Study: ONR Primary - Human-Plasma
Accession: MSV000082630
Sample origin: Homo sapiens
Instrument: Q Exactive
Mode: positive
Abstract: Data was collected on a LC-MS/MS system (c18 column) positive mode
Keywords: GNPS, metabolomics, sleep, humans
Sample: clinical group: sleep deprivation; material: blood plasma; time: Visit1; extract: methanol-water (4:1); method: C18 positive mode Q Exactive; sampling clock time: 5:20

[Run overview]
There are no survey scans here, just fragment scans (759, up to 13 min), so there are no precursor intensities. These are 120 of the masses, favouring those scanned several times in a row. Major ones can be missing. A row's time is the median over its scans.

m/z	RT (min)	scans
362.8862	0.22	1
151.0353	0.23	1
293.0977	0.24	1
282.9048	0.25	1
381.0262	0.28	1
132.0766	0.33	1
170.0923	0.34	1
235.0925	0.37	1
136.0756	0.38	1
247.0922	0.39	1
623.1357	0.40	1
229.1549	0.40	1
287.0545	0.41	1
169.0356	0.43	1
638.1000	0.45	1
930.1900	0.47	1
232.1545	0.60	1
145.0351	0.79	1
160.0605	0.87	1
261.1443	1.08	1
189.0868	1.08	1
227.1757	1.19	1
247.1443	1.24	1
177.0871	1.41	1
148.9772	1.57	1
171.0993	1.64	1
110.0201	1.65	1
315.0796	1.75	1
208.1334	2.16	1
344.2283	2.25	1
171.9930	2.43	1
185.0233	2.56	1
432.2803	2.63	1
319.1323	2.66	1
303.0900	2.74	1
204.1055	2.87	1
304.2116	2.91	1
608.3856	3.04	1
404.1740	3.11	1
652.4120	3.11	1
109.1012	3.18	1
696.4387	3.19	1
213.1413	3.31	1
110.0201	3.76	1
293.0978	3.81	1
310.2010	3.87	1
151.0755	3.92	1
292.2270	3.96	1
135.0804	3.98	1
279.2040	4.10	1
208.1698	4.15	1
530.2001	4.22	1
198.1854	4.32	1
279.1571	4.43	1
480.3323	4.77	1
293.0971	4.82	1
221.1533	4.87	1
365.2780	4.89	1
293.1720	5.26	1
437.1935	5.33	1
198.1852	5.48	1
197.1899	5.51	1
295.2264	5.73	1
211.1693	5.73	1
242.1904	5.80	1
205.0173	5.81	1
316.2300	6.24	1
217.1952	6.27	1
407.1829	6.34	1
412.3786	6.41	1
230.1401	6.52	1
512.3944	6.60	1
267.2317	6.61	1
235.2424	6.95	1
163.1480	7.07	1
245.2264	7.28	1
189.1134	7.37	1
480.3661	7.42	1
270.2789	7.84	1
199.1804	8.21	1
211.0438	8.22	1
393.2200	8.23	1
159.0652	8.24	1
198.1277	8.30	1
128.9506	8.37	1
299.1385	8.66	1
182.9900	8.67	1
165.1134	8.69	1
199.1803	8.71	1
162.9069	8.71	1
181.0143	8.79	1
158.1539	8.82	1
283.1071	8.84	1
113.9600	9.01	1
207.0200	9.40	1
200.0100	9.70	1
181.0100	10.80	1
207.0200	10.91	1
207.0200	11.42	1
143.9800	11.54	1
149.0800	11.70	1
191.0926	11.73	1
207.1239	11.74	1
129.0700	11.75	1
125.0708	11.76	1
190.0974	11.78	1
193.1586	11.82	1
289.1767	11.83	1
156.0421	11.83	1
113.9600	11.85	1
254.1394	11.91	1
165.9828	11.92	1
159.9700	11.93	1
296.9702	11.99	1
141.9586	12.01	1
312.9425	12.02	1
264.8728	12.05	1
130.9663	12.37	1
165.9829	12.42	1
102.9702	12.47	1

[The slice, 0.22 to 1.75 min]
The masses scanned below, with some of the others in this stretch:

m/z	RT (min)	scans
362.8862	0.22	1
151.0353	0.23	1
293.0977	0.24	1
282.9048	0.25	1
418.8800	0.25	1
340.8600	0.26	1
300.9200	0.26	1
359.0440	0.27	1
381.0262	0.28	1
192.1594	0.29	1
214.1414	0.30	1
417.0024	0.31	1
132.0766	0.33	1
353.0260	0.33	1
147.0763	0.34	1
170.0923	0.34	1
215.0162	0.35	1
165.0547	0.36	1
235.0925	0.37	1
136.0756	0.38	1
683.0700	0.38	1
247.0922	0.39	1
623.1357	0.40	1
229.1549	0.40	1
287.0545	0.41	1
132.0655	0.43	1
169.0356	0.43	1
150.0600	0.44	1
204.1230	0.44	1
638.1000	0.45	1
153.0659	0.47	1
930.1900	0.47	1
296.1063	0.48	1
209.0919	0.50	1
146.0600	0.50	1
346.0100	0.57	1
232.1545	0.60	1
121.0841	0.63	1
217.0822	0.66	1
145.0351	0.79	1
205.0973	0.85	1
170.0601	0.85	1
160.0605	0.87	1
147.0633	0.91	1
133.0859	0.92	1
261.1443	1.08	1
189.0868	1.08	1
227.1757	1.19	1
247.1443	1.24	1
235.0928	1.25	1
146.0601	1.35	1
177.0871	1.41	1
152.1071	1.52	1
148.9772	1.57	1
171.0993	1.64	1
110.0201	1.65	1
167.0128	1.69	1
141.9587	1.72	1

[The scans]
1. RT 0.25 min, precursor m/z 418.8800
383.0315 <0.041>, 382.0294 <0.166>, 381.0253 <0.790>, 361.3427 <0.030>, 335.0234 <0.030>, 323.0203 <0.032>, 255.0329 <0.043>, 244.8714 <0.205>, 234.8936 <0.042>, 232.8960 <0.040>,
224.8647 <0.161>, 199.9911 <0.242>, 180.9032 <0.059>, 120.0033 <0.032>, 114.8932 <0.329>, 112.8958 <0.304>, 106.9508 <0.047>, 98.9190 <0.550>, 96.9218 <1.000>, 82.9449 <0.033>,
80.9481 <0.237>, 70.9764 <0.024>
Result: Likely inorganic or metal-containing ion.

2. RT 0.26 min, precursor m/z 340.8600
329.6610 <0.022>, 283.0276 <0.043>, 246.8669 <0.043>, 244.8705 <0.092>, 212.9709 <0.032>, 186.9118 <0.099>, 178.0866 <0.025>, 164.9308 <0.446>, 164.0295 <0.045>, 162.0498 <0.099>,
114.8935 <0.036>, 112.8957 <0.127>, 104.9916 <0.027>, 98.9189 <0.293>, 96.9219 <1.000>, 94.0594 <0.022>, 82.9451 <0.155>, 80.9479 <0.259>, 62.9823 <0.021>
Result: Likely inorganic or metal-containing ion.

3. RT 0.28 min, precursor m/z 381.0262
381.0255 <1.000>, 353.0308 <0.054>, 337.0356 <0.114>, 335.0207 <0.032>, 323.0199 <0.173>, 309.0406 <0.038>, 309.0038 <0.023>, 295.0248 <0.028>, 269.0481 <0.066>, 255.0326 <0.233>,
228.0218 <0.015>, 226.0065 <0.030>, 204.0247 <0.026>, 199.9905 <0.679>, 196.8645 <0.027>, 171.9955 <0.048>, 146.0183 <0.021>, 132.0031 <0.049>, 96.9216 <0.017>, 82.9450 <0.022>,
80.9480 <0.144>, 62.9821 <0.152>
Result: Ion formula probably C14H10ClF4N2O4+.
Peak formulas, by exact mass:
- 226.0065 = C10H6ClFNO2+ (C4H4F3NO2 lost)
- 255.0326 = C11H9ClFN2O2+ (C3HF3O2 lost)
- 309.0406 = C12H10ClF4N2O+ (C2O3 lost)
- 323.0199 = C12H8ClF4N2O2+ (C2H2O2 lost)
- 335.0207 = C13H8ClF4N2O2+ (CH2O2 lost)
- 337.0356 = C13H10ClF4N2O2+ (CO2 lost)
- 353.0308 = C13H10ClF4N2O3+ (CO lost)
- 381.0255 = C14H10ClF4N2O4+ precursor
Possible structures for C14H9ClF4N2O4 [M+H]+ (probability):
- flufenpyr, Cc1c(C(F)(F)F)cnn(-c2cc(OCC(=O)O)c(Cl)cc2F)c1=O (0.23)
- other (0.77)

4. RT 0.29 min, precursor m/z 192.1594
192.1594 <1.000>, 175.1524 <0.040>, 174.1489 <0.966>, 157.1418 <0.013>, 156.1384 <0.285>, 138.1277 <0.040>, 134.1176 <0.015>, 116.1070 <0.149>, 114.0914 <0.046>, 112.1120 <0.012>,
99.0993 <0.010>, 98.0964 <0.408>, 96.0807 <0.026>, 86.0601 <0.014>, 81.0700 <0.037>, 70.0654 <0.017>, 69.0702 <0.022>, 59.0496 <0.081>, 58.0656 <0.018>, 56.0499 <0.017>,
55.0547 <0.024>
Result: C9H21NO3, seen as [M+H]+. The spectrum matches Triisopropanolamine, CC(O)CN(CC(C)O)CC(C)O (MSI level 2).
Peak formulas, by exact mass:
- 59.0496 = C3H7O+ (C6H15NO2 lost)
- 81.0700 = C6H9+
- 96.0807 = C6H10N+
- 98.0964 = C6H12N+
- 114.0914 = C6H12NO+
- 116.1070 = C6H14NO+ (C3H8O2 lost)
- 138.1277 = C9H16N+ (3 H2O lost)
- 156.1384 = C9H18NO+ (2 H2O lost)
- 174.1489 = C9H20NO2+ (H2O lost)
- 192.1594 = C9H22NO3+ precursor

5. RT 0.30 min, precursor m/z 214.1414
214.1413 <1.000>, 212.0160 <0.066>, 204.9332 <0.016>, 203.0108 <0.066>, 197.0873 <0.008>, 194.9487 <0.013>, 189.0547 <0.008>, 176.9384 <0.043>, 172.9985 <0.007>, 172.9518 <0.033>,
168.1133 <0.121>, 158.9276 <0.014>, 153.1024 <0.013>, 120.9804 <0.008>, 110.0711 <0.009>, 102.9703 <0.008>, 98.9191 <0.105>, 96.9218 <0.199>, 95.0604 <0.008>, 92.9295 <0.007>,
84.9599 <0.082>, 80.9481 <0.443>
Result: Elutes with scan 4, and together they fit one molecule, C9H21NO3, as [M+H]+ there and [M+Na]+ here. The ion is then C9H21NNaO3+.

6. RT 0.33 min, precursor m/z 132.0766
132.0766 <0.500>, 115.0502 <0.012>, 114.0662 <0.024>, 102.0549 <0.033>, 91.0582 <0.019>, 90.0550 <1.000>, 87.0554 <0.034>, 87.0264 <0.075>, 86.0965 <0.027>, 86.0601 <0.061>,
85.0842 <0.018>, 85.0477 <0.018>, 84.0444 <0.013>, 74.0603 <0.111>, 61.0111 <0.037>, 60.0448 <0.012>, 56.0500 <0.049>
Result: Likely Creatine, CN(CC(=O)O)C(=N)N (C4H9N3O2, [M+H]+). Class: Carboxylic acids and derivatives.
Peak formulas, by exact mass:
- 56.0500 = C3H6N+ (CH4N2O2 lost)
- 74.0603 = C3H8NO+ (CH2N2O lost)
- 90.0550 = C3H8NO2+ (CH2N2 lost)
- 132.0766 = C4H10N3O2+ precursor
Possible structures for C4H9N3O2 [M+H]+ (probability):
- Creatine, CN(CC(=O)O)C(=N)N (0.82)
- other (0.18)

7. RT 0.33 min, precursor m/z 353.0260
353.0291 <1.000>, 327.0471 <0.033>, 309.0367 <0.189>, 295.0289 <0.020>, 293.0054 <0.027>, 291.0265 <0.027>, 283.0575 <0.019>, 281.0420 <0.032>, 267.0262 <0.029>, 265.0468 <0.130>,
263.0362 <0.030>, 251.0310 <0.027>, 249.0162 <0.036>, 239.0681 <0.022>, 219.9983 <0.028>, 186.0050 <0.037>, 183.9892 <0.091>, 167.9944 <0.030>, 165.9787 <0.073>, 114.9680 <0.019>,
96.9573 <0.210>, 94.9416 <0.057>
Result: Probably not a sample metabolite as such: calcium adduct ion, CaC10H14N2O8Na+.

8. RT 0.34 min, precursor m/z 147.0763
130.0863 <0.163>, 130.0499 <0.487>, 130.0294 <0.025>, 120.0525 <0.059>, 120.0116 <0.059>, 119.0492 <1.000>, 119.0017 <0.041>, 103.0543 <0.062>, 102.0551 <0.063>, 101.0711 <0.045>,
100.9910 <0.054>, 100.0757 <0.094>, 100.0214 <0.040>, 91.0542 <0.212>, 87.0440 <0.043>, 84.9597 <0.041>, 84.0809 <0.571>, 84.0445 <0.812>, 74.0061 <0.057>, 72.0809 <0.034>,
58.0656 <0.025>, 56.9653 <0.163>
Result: Composition C5H11N2O3+; not identified further.

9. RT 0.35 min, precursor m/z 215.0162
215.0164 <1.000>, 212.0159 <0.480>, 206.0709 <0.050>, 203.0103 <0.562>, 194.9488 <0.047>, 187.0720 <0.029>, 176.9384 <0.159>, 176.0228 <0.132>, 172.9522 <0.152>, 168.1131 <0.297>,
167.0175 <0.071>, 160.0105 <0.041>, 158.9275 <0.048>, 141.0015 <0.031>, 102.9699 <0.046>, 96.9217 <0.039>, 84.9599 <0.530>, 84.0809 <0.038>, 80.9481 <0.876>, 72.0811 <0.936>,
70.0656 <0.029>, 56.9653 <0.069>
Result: Ion formula probably C6H8NaO7+. The call may need more than this one scan. Much of the strong signal is not assigned to this ion.

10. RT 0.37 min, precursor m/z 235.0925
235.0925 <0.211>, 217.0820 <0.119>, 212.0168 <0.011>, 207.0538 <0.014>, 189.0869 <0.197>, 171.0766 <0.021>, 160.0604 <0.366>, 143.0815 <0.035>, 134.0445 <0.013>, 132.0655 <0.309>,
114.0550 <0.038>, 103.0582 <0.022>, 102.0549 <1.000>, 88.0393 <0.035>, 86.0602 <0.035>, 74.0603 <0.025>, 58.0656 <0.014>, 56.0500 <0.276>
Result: Likely Ethylenediaminetriacetic acid, O=C(O)CNCCN(CC(=O)O)CC(=O)O (C8H14N2O6, [M+H]+).
Peak formulas, by exact mass:
- 56.0500 = C3H6N+ (C5H9NO6 lost)
- 102.0549 = C4H8NO2+ (C4H7NO4 lost)
- 132.0655 = C5H10NO3+ (C3H5NO3 lost)
- 160.0604 = C6H10NO4+ (C2H5NO2 lost)
- 189.0869 = C7H13N2O4+ (CH2O2 lost)
- 217.0820 = C8H13N2O5+ (H2O lost)
- 235.0925 = C8H15N2O6+ precursor
Possible structures for C8H14N2O6 [M+H]+ (probability):
- Ethylenediaminetriacetic acid, O=C(O)CNCCN(CC(=O)O)CC(=O)O (0.71)
- other (0.29)

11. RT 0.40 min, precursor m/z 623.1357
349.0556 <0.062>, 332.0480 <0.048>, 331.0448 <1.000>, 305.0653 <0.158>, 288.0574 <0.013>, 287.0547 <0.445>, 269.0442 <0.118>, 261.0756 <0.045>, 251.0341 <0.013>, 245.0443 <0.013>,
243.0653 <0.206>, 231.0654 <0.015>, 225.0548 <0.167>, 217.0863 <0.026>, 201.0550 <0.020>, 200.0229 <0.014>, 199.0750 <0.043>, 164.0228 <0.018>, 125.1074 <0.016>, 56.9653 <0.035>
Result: Tentative formulas, best first: C26H27N2O16+, score 0.43; C24H32O17P+, score 0.13; C29H28NaO14+, score 0.13.

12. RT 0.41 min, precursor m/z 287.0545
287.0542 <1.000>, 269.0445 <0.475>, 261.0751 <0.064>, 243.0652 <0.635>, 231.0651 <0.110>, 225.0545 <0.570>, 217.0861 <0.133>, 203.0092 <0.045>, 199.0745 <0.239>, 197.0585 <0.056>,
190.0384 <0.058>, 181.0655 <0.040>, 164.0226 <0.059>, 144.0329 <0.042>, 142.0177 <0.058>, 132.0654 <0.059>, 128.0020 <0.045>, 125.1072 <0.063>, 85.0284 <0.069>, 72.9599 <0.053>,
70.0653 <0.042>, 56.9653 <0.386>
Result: Precursor loses H2O to 269.0445, CO2 to 243.0652. Tentative formulas, best first: C15H11O6+, score 0.84; C7H15N2O8S+, score 0.12. The first would be C15H10O6 as [M+H]+. If C15H11O6+: fragments: 269.0445 C15H9O5+, 243.0652 C14H11O4+, 231.0651 C13H11O4+, 225.0545 C14H9O3+, 199.0745 C13H11O2+, 181.0655 C13H9O+, 85.0284 C4H5O2+.

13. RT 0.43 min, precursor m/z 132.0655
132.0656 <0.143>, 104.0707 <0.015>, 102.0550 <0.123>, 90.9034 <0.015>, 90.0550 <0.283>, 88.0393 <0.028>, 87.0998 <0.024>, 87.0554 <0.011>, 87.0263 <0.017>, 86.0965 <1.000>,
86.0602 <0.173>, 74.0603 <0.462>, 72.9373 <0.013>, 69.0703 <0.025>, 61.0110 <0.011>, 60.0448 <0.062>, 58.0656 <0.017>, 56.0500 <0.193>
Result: Composition C5H10NO3+; not identified further. Class: Carboxylic acids and derivatives. Possibly formed in the source.
Peak formulas, by exact mass:
- 56.0500 = C3H6N+ (C2H4O3 lost)
- 60.0448 = C2H6NO+ (C3H4O2 lost)
- 74.0603 = C3H8NO+ (C2H2O2 lost)
- 86.0602 = C4H8NO+ (CH2O2 lost)
- 90.0550 = C3H8NO2+ (C2H2O lost)
- 102.0550 = C4H8NO2+ (CH2O lost)
- 132.0656 = C5H10NO3+ precursor

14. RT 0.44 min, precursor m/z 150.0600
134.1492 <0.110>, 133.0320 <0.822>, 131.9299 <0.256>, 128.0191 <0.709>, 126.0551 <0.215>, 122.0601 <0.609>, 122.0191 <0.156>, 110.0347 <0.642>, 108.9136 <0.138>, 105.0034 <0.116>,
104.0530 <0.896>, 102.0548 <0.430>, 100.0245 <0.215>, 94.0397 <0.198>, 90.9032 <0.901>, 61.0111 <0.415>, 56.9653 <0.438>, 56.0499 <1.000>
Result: By mass alone: 102.0548 C4H8NO2+, 56.0499 C3H6N+.

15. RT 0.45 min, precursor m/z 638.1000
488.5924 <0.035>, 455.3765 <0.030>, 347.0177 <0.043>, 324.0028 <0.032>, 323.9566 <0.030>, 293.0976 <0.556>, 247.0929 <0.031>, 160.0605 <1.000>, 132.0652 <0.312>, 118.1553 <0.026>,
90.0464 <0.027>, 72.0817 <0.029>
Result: By mass alone: 160.0605 C6H10NO4+, 132.0652 C5H10NO3+.

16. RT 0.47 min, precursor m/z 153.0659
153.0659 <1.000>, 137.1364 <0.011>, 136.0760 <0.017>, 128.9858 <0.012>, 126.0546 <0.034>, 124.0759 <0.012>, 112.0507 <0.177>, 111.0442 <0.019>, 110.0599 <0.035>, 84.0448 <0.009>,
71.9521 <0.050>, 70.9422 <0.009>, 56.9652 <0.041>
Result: Ion formula probably C7H9N2O2+.

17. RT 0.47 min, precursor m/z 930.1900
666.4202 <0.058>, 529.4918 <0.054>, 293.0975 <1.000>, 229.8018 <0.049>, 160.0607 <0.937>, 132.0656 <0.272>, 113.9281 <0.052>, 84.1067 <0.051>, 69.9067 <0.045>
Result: By mass alone: 160.0607 C6H10NO4+, 132.0656 C5H10NO3+.

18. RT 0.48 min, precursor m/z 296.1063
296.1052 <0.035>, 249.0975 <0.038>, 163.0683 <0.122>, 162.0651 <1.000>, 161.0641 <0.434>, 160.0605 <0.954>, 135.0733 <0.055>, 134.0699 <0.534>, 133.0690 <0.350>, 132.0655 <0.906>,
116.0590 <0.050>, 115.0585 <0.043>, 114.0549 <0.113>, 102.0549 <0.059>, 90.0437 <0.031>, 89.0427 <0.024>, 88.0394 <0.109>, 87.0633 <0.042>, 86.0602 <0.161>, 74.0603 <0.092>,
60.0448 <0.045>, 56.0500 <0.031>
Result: By mass alone: 132.0655 C5H10NO3+, 114.0549 C5H8NO2+, 102.0549 C4H8NO2+, 88.0394 C3H6NO2+, 86.0602 C4H8NO+, 74.0603 C3H8NO+.

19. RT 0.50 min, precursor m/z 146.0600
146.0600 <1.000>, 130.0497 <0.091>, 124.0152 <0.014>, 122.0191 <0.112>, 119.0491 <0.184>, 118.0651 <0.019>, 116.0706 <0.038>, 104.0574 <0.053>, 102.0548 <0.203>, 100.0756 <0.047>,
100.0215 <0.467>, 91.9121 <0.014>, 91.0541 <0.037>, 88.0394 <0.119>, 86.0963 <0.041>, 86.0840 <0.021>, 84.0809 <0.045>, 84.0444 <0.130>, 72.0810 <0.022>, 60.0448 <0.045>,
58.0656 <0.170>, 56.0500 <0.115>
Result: Ion formula probably C9H8NO+. Possibly formed in the source.

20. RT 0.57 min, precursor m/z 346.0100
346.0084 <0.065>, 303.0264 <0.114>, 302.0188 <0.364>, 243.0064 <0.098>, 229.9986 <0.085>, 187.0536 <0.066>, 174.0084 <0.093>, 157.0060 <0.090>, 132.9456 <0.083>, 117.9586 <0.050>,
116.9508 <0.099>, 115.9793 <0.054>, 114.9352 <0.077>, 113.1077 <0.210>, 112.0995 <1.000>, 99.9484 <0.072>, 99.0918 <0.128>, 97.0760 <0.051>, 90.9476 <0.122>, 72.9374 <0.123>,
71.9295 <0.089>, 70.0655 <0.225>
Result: Probably not a sample metabolite as such: iron adduct ion, FeC10H14N2O8+.

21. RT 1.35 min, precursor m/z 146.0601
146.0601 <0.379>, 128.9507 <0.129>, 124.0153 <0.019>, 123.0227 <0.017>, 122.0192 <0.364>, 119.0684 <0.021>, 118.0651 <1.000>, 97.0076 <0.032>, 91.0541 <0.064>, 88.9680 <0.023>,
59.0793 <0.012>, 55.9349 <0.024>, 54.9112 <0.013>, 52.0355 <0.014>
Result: Composition C9H8NO+; not identified further. Class: Indoles and derivatives.
Peak formulas, by exact mass:
- 91.0541 = C7H7+ (C2HNO lost)
- 118.0651 = C8H8N+ (CO lost)
- 146.0601 = C9H8NO+ precursor

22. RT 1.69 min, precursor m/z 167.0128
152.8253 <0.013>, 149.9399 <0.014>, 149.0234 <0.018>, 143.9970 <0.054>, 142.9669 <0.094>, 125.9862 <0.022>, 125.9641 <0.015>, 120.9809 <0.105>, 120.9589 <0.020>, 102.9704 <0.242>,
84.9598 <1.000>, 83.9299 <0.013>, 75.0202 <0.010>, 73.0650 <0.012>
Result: Likely inorganic or metal-containing ion.

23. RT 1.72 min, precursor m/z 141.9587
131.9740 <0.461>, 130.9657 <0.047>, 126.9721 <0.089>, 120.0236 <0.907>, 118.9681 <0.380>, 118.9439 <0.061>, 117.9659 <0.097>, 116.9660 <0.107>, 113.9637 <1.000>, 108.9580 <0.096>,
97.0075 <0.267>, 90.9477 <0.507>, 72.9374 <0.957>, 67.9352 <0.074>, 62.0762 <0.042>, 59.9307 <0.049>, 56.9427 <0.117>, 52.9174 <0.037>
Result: Likely inorganic or metal-containing ion.

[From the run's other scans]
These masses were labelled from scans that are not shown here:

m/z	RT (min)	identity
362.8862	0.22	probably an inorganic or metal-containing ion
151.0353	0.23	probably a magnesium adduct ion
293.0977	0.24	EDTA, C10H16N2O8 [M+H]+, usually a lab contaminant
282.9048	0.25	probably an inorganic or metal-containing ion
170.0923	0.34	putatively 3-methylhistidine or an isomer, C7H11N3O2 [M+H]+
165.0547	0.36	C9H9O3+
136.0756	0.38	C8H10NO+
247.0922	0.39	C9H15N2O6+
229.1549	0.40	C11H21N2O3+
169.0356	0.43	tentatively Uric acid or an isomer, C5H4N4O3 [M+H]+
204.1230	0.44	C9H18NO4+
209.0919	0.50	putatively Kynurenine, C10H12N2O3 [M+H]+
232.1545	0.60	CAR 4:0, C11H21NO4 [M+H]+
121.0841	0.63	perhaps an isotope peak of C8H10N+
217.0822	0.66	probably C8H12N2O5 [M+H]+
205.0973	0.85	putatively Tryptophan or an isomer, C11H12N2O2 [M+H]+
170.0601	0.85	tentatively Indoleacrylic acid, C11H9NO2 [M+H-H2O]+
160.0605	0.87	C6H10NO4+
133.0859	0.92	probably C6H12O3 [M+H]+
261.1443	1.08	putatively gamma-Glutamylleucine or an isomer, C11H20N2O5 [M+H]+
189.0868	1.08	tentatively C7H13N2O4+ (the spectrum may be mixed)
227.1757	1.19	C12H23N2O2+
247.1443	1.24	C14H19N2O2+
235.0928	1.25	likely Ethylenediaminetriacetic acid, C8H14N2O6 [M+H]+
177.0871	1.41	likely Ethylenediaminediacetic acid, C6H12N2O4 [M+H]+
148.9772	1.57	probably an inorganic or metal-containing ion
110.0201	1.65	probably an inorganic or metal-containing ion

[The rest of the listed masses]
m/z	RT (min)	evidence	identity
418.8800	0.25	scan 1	probably an inorganic or metal-containing ion
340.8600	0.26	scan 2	probably an inorganic or metal-containing ion
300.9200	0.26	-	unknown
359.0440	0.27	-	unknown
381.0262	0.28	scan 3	tentatively C14H10ClF4N2O4+
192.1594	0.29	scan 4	putatively Triisopropanolamine, C9H21NO3 [M+H]+, usually a lab contaminant
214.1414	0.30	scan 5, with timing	probably [M+Na]+ of the molecule that gives 192.1594 (putatively Triisopropanolamine), usually a lab contaminant
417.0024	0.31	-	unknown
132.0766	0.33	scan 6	likely Creatine, C4H9N3O2 [M+H]+
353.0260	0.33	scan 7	probably a calcium adduct ion
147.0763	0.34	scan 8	probably C5H11N2O3+
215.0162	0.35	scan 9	tentatively C6H8NaO7+ (the spectrum may be mixed)
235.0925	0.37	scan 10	likely Ethylenediaminetriacetic acid, C8H14N2O6 [M+H]+
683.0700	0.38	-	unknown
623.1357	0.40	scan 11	unknown
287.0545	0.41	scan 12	unknown
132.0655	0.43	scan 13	C5H10NO3+
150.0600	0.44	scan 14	unknown
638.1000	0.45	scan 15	unknown
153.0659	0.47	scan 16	tentatively C7H9N2O2+
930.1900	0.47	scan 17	unknown
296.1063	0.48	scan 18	unknown
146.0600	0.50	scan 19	tentatively C9H8NO+
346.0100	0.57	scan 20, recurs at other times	probably an iron adduct ion (perhaps background, or a peak's tail)
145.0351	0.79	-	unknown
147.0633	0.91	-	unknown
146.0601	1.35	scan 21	C9H8NO+
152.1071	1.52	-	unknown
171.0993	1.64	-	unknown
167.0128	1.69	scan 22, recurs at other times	probably an inorganic or metal-containing ion (perhaps background, or a peak's tail)
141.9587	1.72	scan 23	probably an inorganic or metal-containing ion

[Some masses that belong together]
- At 0.29 min, 2 masses probably come from one molecule, putatively Triisopropanolamine (C9H21NO3), usually a lab contaminant: 192.1594 [M+H]+ and 214.1414 [M+Na]+.